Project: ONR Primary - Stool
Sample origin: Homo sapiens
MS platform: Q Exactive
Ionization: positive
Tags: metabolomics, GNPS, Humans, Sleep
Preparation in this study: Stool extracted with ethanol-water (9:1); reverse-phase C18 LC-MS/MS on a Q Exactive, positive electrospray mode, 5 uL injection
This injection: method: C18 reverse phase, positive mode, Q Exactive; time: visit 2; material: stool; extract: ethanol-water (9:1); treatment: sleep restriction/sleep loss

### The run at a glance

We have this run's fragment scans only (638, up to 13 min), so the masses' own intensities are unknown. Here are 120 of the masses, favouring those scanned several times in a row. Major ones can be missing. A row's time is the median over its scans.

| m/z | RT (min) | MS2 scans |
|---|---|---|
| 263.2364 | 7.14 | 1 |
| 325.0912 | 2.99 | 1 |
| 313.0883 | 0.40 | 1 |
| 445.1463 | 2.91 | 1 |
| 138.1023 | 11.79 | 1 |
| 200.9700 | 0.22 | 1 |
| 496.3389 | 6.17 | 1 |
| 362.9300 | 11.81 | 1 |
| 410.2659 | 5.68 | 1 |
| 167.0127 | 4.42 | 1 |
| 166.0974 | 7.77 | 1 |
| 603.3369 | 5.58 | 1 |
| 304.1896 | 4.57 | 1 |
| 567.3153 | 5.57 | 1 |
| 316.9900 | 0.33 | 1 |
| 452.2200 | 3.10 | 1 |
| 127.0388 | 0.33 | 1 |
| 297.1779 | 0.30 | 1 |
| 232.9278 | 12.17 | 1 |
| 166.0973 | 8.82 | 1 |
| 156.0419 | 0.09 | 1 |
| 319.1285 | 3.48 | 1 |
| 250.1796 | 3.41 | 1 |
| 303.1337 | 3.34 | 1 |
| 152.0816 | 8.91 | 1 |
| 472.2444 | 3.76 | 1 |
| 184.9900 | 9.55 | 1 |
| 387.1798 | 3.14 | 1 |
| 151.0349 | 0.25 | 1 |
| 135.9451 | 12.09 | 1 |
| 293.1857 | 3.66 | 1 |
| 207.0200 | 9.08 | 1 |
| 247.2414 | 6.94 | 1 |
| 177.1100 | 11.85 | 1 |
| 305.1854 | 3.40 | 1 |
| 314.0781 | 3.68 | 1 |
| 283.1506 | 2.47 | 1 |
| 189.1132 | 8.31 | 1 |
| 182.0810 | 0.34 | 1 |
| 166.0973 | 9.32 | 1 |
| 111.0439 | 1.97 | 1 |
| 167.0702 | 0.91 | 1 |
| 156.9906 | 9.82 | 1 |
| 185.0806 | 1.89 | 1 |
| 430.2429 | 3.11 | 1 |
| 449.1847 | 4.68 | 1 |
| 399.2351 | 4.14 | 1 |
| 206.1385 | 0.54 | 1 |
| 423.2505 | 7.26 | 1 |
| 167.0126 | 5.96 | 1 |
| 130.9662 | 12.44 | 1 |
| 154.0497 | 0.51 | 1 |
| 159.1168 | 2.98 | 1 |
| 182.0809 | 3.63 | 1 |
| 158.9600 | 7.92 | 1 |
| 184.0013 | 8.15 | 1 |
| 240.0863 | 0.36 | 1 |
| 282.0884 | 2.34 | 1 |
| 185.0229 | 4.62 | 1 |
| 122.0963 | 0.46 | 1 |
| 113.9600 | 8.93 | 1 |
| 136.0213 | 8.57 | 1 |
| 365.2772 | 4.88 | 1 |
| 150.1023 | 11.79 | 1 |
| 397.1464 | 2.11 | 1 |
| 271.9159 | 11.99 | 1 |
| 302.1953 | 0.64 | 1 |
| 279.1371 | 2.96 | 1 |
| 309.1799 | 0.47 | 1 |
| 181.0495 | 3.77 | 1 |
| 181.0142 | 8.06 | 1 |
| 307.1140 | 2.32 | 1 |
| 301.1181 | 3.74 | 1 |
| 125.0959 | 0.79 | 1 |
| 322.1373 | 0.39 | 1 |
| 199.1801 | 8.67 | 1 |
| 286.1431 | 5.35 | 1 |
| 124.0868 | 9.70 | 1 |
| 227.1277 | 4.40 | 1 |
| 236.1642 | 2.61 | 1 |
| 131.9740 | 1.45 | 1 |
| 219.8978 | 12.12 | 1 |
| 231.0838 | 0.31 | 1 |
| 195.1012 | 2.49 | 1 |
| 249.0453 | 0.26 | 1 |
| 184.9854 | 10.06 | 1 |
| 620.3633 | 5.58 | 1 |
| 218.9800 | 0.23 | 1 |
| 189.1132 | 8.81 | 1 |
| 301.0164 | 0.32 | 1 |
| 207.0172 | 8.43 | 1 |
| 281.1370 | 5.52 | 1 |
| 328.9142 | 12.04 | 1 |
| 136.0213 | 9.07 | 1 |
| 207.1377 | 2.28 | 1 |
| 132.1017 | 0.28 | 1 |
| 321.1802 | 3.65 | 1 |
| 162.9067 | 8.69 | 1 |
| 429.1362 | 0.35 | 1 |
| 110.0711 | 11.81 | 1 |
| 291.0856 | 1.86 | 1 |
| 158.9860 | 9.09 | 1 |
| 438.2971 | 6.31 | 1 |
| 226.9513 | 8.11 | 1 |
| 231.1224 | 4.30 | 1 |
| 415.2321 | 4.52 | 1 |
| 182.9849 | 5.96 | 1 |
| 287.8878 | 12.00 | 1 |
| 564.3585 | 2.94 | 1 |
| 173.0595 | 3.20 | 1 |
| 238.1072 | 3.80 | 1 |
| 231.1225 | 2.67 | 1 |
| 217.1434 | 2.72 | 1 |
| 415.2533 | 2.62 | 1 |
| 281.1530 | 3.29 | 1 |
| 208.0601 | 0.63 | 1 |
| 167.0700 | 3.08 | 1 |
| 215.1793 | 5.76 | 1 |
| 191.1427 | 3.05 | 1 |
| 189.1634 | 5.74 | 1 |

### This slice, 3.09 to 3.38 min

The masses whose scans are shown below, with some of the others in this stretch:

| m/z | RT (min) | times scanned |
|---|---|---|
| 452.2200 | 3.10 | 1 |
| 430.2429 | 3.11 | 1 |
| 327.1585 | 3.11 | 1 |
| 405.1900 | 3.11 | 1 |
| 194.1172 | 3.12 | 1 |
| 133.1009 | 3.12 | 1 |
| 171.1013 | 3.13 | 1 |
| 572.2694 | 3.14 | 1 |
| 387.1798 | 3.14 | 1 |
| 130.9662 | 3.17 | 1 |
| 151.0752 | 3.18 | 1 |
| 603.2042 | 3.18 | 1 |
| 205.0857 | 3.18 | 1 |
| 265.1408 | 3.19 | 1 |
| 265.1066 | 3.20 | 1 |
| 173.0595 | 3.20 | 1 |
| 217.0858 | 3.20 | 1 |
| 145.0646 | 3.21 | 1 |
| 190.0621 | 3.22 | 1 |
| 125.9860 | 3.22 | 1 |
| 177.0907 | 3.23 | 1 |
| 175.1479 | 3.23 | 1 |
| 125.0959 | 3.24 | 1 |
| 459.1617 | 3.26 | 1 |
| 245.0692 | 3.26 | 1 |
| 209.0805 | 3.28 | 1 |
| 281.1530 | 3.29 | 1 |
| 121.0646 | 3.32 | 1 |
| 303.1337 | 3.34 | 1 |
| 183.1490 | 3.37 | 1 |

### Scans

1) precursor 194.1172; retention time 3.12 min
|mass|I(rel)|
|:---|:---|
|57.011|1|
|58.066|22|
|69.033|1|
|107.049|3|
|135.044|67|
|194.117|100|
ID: Ion C11H16NO2+, likely [M]+ of C11H16NO2; structure open.
Peak formulas, by exact mass:
58.066 C3H8N+ (loss of C8H8O2)
107.049 C7H7O+ (loss of C4H9NO)
135.044 C8H7O2+ (loss of C3H9N)
194.117 precursor
Chance of each structure for C11H16NO2 [M]+:
(4-carboxyphenyl)methyl-trimethylazanium, C[N+](C)(C)Cc1ccc(C(=O)O)cc1, p=0.54
(3-carboxyphenyl)methyl-trimethylazanium, C[N+](C)(C)Cc1cccc(C(=O)O)c1, p=0.06
none of these, p=0.40

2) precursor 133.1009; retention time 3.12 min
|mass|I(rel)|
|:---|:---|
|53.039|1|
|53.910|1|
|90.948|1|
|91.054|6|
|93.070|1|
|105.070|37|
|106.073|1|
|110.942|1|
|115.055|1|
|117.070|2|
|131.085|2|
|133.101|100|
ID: The ion is C10H13+.
Peak formulas, by exact mass:
91.054 C7H7+ (loss of C3H6)
105.070 C8H9+ (loss of C2H4)
117.070 C9H9+ (loss of CH4)
133.101 precursor

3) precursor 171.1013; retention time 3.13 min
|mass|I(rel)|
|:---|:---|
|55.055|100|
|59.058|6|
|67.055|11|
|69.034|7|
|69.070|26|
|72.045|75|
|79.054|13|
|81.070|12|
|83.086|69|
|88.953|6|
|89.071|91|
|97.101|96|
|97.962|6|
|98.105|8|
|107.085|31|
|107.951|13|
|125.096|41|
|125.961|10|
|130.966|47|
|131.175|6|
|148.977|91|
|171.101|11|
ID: The ion is C9H15O3+.
Peak formulas, by exact mass:
55.055 C4H7+ (loss of C5H8O3)
67.055 C5H7+ (loss of C4H8O3)
69.034 C4H5O+ (loss of C5H10O2)
69.070 C5H9+ (loss of C4H6O3)
79.054 C6H7+ (loss of C3H8O3)
81.070 C6H9+ (loss of C3H6O3)
83.086 C6H11+ (loss of C3H4O3)
97.101 C7H13+ (loss of C2H2O3)
107.085 C8H11+ (loss of CH2O2 + H2O)
125.096 C8H13O+ (loss of CH2O2)
171.101 precursor

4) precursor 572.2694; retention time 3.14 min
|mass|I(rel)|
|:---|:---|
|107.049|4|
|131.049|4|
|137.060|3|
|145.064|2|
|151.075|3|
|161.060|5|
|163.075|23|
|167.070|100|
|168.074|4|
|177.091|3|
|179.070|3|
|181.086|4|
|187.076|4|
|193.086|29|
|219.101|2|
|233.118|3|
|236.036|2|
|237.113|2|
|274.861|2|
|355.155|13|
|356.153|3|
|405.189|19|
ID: [M+NH4]+ of C27H38O12; a weak lead is Ssioriside, COc1cc(CC(CO)C(COC2OCC(O)C(O)C2O)Cc2cc(OC)c(O)c(OC)c2)cc(OC)c1O or something close to it. Likely class: Lignan glycosides.
Peak formulas, by exact mass:
107.049 C7H7O+
161.060 C10H9O2+
163.075 C10H11O2+
167.070 C9H11O3+
181.086 C10H13O3+
187.076 C12H11O2+
193.086 C11H13O3+

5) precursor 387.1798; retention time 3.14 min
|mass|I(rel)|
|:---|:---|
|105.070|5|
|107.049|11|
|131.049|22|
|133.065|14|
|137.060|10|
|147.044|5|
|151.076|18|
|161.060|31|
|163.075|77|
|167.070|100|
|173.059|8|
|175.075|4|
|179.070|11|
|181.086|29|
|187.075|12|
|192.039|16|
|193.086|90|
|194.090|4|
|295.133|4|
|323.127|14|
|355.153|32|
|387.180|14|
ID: The ion is C22H27O6+.
Peak formulas, by exact mass:
105.070 C8H9+
107.049 C7H7O+
131.049 C9H7O+
133.065 C9H9O+
137.060 C8H9O2+
147.044 C9H7O2+
151.076 C9H11O2+
161.060 C10H9O2+
163.075 C10H11O2+
167.070 C9H11O3+
173.059 C11H9O2+
179.070 C10H11O3+
181.086 C10H13O3+
187.075 C12H11O2+
193.086 C11H13O3+ (loss of C11H14O3)
295.133 C19H19O3+ (loss of C3H8O3)
323.127 C20H19O4+
355.153 C21H23O5+ (loss of CH4O)
387.180 precursor

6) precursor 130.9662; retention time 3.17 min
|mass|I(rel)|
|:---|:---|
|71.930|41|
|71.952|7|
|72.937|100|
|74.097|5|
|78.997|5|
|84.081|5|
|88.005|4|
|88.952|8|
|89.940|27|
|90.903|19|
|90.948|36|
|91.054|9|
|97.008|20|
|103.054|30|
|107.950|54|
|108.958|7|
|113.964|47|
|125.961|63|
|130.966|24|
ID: Reads as inorganic or metal-containing ion.

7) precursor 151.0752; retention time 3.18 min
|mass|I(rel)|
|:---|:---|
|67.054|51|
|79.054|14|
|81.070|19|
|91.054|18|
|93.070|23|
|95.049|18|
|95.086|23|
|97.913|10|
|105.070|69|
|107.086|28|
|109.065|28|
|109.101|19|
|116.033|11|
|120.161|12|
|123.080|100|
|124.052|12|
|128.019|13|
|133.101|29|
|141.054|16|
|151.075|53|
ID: The ion is C9H11O2+.
Peak formulas, by exact mass:
67.054 C5H7+ (loss of C4H4O2)
79.054 C6H7+ (loss of C3H4O2)
81.070 C6H9+ (loss of C3H2O2)
91.054 C7H7+ (loss of C2H4O2)
93.070 C7H9+ (loss of C2H2O2)
95.049 C6H7O+ (loss of C3H4O)
95.086 C7H11+ (loss of C2O2)
105.070 C8H9+ (loss of CH2O2)
107.086 C8H11+ (loss of CO2)
109.065 C7H9O+ (loss of C2H2O)
123.080 C8H11O+ (loss of CO)
124.052 C7H8O2+•
151.075 precursor

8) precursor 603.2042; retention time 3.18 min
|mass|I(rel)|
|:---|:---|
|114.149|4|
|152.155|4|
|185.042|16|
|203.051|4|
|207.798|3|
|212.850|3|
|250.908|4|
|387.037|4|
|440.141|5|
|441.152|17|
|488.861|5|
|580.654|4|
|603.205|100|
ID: The ion is C28H36NaO13+.
Peak formulas, by exact mass:
185.042 C6H10NaO5+
441.152 C22H26NaO8+ (loss of C6H10O5)
603.205 precursor

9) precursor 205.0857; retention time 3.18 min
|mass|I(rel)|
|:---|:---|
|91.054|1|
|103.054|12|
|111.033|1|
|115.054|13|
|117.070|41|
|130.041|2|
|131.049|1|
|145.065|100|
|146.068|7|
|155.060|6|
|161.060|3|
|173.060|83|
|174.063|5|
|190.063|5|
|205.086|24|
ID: Level 3: related to the [M+H-H2O]+ ion of Sinapyl alcohol, COc1cc(C=CCO)cc(OC)c1O, with +C (+12.0000 Da). That gives C12H13O3+.
Peak formulas, by exact mass:
91.054 C7H7+ (loss of C5H6O3)
103.054 C8H7+ (loss of C4H6O3)
115.054 C9H7+ (loss of C3H6O3)
117.070 C9H9+ (loss of C3H4O3)
131.049 C9H7O+ (loss of C3H6O2)
145.065 C10H9O+ (loss of C2H4O2)
161.060 C10H9O2+ (loss of C2H4O)
173.060 C11H9O2+ (loss of CH4O)
205.086 precursor

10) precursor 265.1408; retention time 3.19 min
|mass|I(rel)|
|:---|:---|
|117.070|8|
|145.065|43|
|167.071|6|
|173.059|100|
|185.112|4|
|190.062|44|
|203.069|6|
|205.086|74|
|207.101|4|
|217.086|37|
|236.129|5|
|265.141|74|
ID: No annotation.

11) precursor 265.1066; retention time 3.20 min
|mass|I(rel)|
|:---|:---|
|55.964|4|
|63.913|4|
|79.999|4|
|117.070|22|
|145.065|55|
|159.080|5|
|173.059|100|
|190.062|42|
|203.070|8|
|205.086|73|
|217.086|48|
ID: The ion is C14H17O5+.
Peak formulas, by exact mass:
117.070 C9H9+ (loss of C5H8O5)
145.065 C10H9O+ (loss of C4H8O4)
159.080 C11H11O+ (loss of C3H6O4)
173.059 C11H9O2+ (loss of C3H8O3)
190.062 C11H10O3+•
203.070 C12H11O3+ (loss of C2H6O2)
205.086 C12H13O3+ (loss of C2H4O2)
217.086 C13H13O3+ (loss of CH4O2)

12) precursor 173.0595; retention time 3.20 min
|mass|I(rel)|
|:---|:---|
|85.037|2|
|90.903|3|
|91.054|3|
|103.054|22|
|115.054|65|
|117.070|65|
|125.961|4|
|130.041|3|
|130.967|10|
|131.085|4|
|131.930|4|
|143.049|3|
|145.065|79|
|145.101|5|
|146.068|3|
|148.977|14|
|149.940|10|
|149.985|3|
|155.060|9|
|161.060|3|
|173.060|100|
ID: The ion is C11H9O2+.
Peak formulas, by exact mass:
91.054 C7H7+ (loss of C4H2O2)
103.054 C8H7+ (loss of C3H2O2)
115.054 C9H7+ (loss of C2H2O2)
117.070 C9H9+ (loss of C2O2)
143.049 C10H7O+ (loss of CH2O)
145.065 C10H9O+ (loss of CO)
173.060 precursor
Chance of each structure for C11H8O2 [M+H]+:
Menadione, CC1=CC(=O)c2ccccc2C1=O, p=0.13
8-methylnaphthalene-1,2-dione, Cc1cccc2c1C(=O)C(=O)C=C2, p=0.05
6-methylnaphthalene-1,2-dione, Cc1ccc2c(c1)C=CC(=O)C2=O, p=0.03
none of these, p=0.79

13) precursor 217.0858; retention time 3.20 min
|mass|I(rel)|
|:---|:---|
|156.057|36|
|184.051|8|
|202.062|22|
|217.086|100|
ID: The ion is C13H13O3+.
Peak formulas, by exact mass:
156.057 C11H8O+•
184.051 C12H8O2+•
202.062 C12H10O3+•
217.086 precursor
Chance of each structure for C13H12O3 [M+H]+:
COc1ccc2ccccc(=O)c2c1OC (in silico), p=0.14
none of these, p=0.86

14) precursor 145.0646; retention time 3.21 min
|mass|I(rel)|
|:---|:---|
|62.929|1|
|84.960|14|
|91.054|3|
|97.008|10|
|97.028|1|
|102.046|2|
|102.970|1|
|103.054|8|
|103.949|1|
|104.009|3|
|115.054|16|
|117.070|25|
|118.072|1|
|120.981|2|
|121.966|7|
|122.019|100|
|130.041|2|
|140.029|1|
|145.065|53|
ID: The ion is C10H9O+. This scan alone may not settle the call. Some main peaks are unassigned, so the spectrum may be mixed.

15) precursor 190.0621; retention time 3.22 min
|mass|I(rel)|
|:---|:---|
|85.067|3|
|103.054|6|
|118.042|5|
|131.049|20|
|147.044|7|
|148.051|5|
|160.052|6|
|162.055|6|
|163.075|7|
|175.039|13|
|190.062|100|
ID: Neutral losses: CH2O to 160.052, C2H2O to 148.051.

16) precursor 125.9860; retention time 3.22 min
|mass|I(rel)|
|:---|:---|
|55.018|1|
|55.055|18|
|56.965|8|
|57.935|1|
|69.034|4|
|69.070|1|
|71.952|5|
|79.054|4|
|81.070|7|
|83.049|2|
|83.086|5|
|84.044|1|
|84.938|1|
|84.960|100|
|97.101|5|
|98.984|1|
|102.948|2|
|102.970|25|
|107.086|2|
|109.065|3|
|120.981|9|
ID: No confident match or formula.

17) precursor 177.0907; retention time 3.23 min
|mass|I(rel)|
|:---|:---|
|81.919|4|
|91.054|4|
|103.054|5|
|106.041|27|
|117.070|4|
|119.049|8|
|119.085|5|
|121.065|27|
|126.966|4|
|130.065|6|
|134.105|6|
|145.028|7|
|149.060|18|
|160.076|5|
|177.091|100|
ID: Ion C11H13O2+, likely [M+H]+ of C11H12O2; structure open.
Peak formulas, by exact mass:
91.054 C7H7+ (loss of C4H6O2)
103.054 C8H7+ (loss of C3H6O2)
106.041 C7H6O+•
117.070 C9H9+ (loss of C2H4O2)
119.049 C8H7O+ (loss of C3H6O)
119.085 C9H11+ (loss of C2H2O2)
121.065 C8H9O+ (loss of C3H4O)
149.060 C9H9O2+ (loss of C2H4)
177.091 precursor
Chance of each structure for C11H12O2 [M+H]+:
7-Methoxy-3,4-dihydro-1(2H)-naphthalenone, COc1ccc2c(c1)C(=O)CCC2, p=0.08
3-(4-methoxyphenyl)-2-methylprop-2-enal, COc1ccc(C=C(C)C=O)cc1, p=0.03
4-prop-2-enyl-2,3-dihydro-1-benzofuran-5-ol, C=CCc1c(O)ccc2c1CCO2, p=0.03
none of these, p=0.86

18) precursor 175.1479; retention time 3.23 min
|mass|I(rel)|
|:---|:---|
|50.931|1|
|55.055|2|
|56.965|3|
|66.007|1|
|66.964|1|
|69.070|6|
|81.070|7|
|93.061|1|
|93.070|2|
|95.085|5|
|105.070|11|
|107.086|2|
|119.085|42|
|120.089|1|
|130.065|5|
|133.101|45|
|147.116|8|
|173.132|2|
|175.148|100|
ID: The ion is C13H19+.
Peak formulas, by exact mass:
55.055 C4H7+ (loss of C9H12)
69.070 C5H9+ (loss of C8H10)
81.070 C6H9+ (loss of C7H10)
95.085 C7H11+ (loss of C6H8)
105.070 C8H9+ (loss of C5H10)
107.086 C8H11+ (loss of C5H8)
119.085 C9H11+ (loss of C4H8)
133.101 C10H13+ (loss of C3H6)
147.116 C11H15+ (loss of C2H4)
175.148 precursor
Chance of each structure for C13H20O [M+H-H2O]+:
2,5,5-trimethyl-1,3,6,7-tetrahydronaphthalen-2-ol, CC1(O)CC=C2C(=CCCC2(C)C)C1, p=0.12
CC1=CC2=CC(O)CC(C)(C)C2CC1 (in silico), p=0.03
none of these, p=0.85

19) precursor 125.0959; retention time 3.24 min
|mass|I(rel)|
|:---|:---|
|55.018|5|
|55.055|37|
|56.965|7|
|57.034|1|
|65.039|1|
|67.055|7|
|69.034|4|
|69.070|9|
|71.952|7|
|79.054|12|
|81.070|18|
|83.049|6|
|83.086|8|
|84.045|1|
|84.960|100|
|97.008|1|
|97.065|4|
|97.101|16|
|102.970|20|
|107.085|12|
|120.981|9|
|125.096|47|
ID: Ion C8H13O+, likely [M+H]+ of C8H12O; structure open.

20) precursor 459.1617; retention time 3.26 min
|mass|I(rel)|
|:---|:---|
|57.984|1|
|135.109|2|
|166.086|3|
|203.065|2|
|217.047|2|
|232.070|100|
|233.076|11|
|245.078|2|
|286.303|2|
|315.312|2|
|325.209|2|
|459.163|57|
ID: Ion C22H28NaO9+, likely [M+Na]+ of C22H28O9; structure open.
Peak formulas, by exact mass:
232.070 C11H13NaO4+•
459.163 precursor
Chance of each structure for C22H28O9 [M+Na]+:
COc1cc(C(O)C(CO)Oc2c(OC)cc(C=CCO)cc2OC)cc(OC)c1O, p=0.49
none of these, p=0.51

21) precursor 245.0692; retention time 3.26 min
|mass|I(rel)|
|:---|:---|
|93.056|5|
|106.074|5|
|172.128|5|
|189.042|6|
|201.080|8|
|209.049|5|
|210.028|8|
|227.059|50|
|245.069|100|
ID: Reads as metal adduct ion.

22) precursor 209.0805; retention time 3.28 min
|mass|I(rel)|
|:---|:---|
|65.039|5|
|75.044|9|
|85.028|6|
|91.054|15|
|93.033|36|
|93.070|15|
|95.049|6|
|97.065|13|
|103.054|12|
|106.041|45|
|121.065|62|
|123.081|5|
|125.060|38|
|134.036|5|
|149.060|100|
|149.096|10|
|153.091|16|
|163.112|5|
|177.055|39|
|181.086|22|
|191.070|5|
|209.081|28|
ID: The ion is C11H13O4+.
Peak formulas, by exact mass:
65.039 C5H5+ (loss of C6H8O4)
75.044 C3H7O2+ (loss of C8H6O2)
85.028 C4H5O2+ (loss of C7H8O2)
91.054 C7H7+ (loss of C4H6O4)
93.033 C6H5O+ (loss of C5H8O3)
93.070 C7H9+ (loss of C4H4O4)
95.049 C6H7O+ (loss of C5H6O3)
97.065 C6H9O+ (loss of C5H4O3)
103.054 C8H7+ (loss of C3H6O4)
106.041 C7H6O+•
121.065 C8H9O+ (loss of C3H4O3)
123.081 C8H11O+ (loss of C3H2O3)
125.060 C7H9O2+ (loss of C4H4O2)
149.060 C9H9O2+ (loss of C2H4O2)
153.091 C9H13O2+ (loss of C2O2)
177.055 C10H9O3+ (loss of CH4O)
181.086 C10H13O3+ (loss of CO)
191.070 C11H11O3+ (loss of H2O)
209.081 precursor

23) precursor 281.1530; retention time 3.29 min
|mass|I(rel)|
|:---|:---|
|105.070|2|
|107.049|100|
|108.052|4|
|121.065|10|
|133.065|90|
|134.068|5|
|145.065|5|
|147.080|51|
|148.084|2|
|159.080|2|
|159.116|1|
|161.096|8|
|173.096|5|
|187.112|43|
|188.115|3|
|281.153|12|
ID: The ion is C19H21O2+.
Peak formulas, by exact mass:
107.049 C7H7O+ (loss of C12H14O)
121.065 C8H9O+ (loss of C11H12O)
133.065 C9H9O+ (loss of C10H12O)
145.065 C10H9O+ (loss of C9H12O)
147.080 C10H11O+ (loss of C9H10O)
161.096 C11H13O+ (loss of C8H8O)
173.096 C12H13O+ (loss of C7H8O)
187.112 C13H15O+ (loss of C6H6O)
281.153 precursor

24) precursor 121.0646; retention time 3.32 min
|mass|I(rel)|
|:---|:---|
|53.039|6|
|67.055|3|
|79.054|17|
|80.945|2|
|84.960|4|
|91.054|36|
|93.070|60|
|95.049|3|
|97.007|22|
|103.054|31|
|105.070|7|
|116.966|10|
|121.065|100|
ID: The ion is C8H9O+.
Peak formulas, by exact mass:
53.039 C4H5+ (loss of C4H4O)
67.055 C5H7+ (loss of C3H2O)
79.054 C6H7+ (loss of C2H2O)
91.054 C7H7+ (loss of CH2O)
93.070 C7H9+ (loss of CO)
95.049 C6H7O+ (loss of C2H2)
103.054 C8H7+ (loss of H2O)
121.065 precursor

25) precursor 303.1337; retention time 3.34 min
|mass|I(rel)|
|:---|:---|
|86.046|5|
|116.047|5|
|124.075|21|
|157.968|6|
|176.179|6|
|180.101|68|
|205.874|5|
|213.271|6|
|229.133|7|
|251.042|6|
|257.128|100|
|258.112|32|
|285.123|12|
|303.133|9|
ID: Ion C16H19N2O4+, likely [M+H]+ of C16H18N2O4; structure open.
Peak formulas, by exact mass:
124.075 C7H10NO+ (loss of C9H9NO3)
180.101 C10H14NO2+ (loss of C6H5NO2)
229.133 C14H17N2O+ (loss of C2H2O3)
257.128 C15H17N2O2+ (loss of CH2O2)
258.112 C15H16NO3+ (loss of CH3NO)
285.123 C16H17N2O3+ (loss of H2O)
303.133 precursor
Chance of each structure for C16H18N2O4 [M+H]+:
C=CC1=C(C)C(=CC2=C(C)C(CCC(=O)O)C(=O)N2)NC1=O, p=0.17
none of these, p=0.83

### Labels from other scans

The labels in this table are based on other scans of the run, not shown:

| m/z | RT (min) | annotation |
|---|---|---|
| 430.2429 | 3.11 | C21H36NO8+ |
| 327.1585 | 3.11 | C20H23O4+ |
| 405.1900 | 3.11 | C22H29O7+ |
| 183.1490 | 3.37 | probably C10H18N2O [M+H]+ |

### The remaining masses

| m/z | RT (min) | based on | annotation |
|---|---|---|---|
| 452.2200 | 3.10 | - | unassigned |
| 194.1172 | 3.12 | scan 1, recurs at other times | probably C11H16NO2 [M]+ (perhaps background, or a peak's tail) |
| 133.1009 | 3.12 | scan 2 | C10H13+ |
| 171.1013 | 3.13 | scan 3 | C9H15O3+ |
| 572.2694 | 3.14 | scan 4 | tentatively Ssioriside or an isomer, C27H38O12 [M+NH4]+ |
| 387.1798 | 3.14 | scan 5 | C22H27O6+ |
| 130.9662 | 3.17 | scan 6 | probably an inorganic or metal-containing ion |
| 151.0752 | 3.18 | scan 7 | C9H11O2+ |
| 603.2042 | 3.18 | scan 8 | C28H36NaO13+ |
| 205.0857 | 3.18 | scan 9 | C12H13O3+ |
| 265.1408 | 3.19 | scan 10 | unassigned |
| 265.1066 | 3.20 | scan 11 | C14H17O5+ |
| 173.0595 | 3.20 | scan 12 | C11H9O2+ |
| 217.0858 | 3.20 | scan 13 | C13H13O3+ |
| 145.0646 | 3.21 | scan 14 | probably C10H9O+ (the spectrum may be mixed) |
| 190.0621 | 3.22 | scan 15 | unassigned |
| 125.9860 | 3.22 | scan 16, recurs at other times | unassigned (perhaps background, or a peak's tail) |
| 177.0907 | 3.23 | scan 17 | probably C11H12O2 [M+H]+ |
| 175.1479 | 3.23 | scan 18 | C13H19+ |
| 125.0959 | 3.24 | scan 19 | probably C8H12O [M+H]+ |
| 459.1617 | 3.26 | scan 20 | probably C22H28O9 [M+Na]+ |
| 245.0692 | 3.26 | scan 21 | probably a metal adduct ion |
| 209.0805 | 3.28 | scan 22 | C11H13O4+ |
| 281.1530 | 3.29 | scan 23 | C19H21O2+ |
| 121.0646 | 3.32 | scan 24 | C8H9O+ |
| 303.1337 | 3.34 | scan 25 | probably C16H18N2O4 [M+H]+ |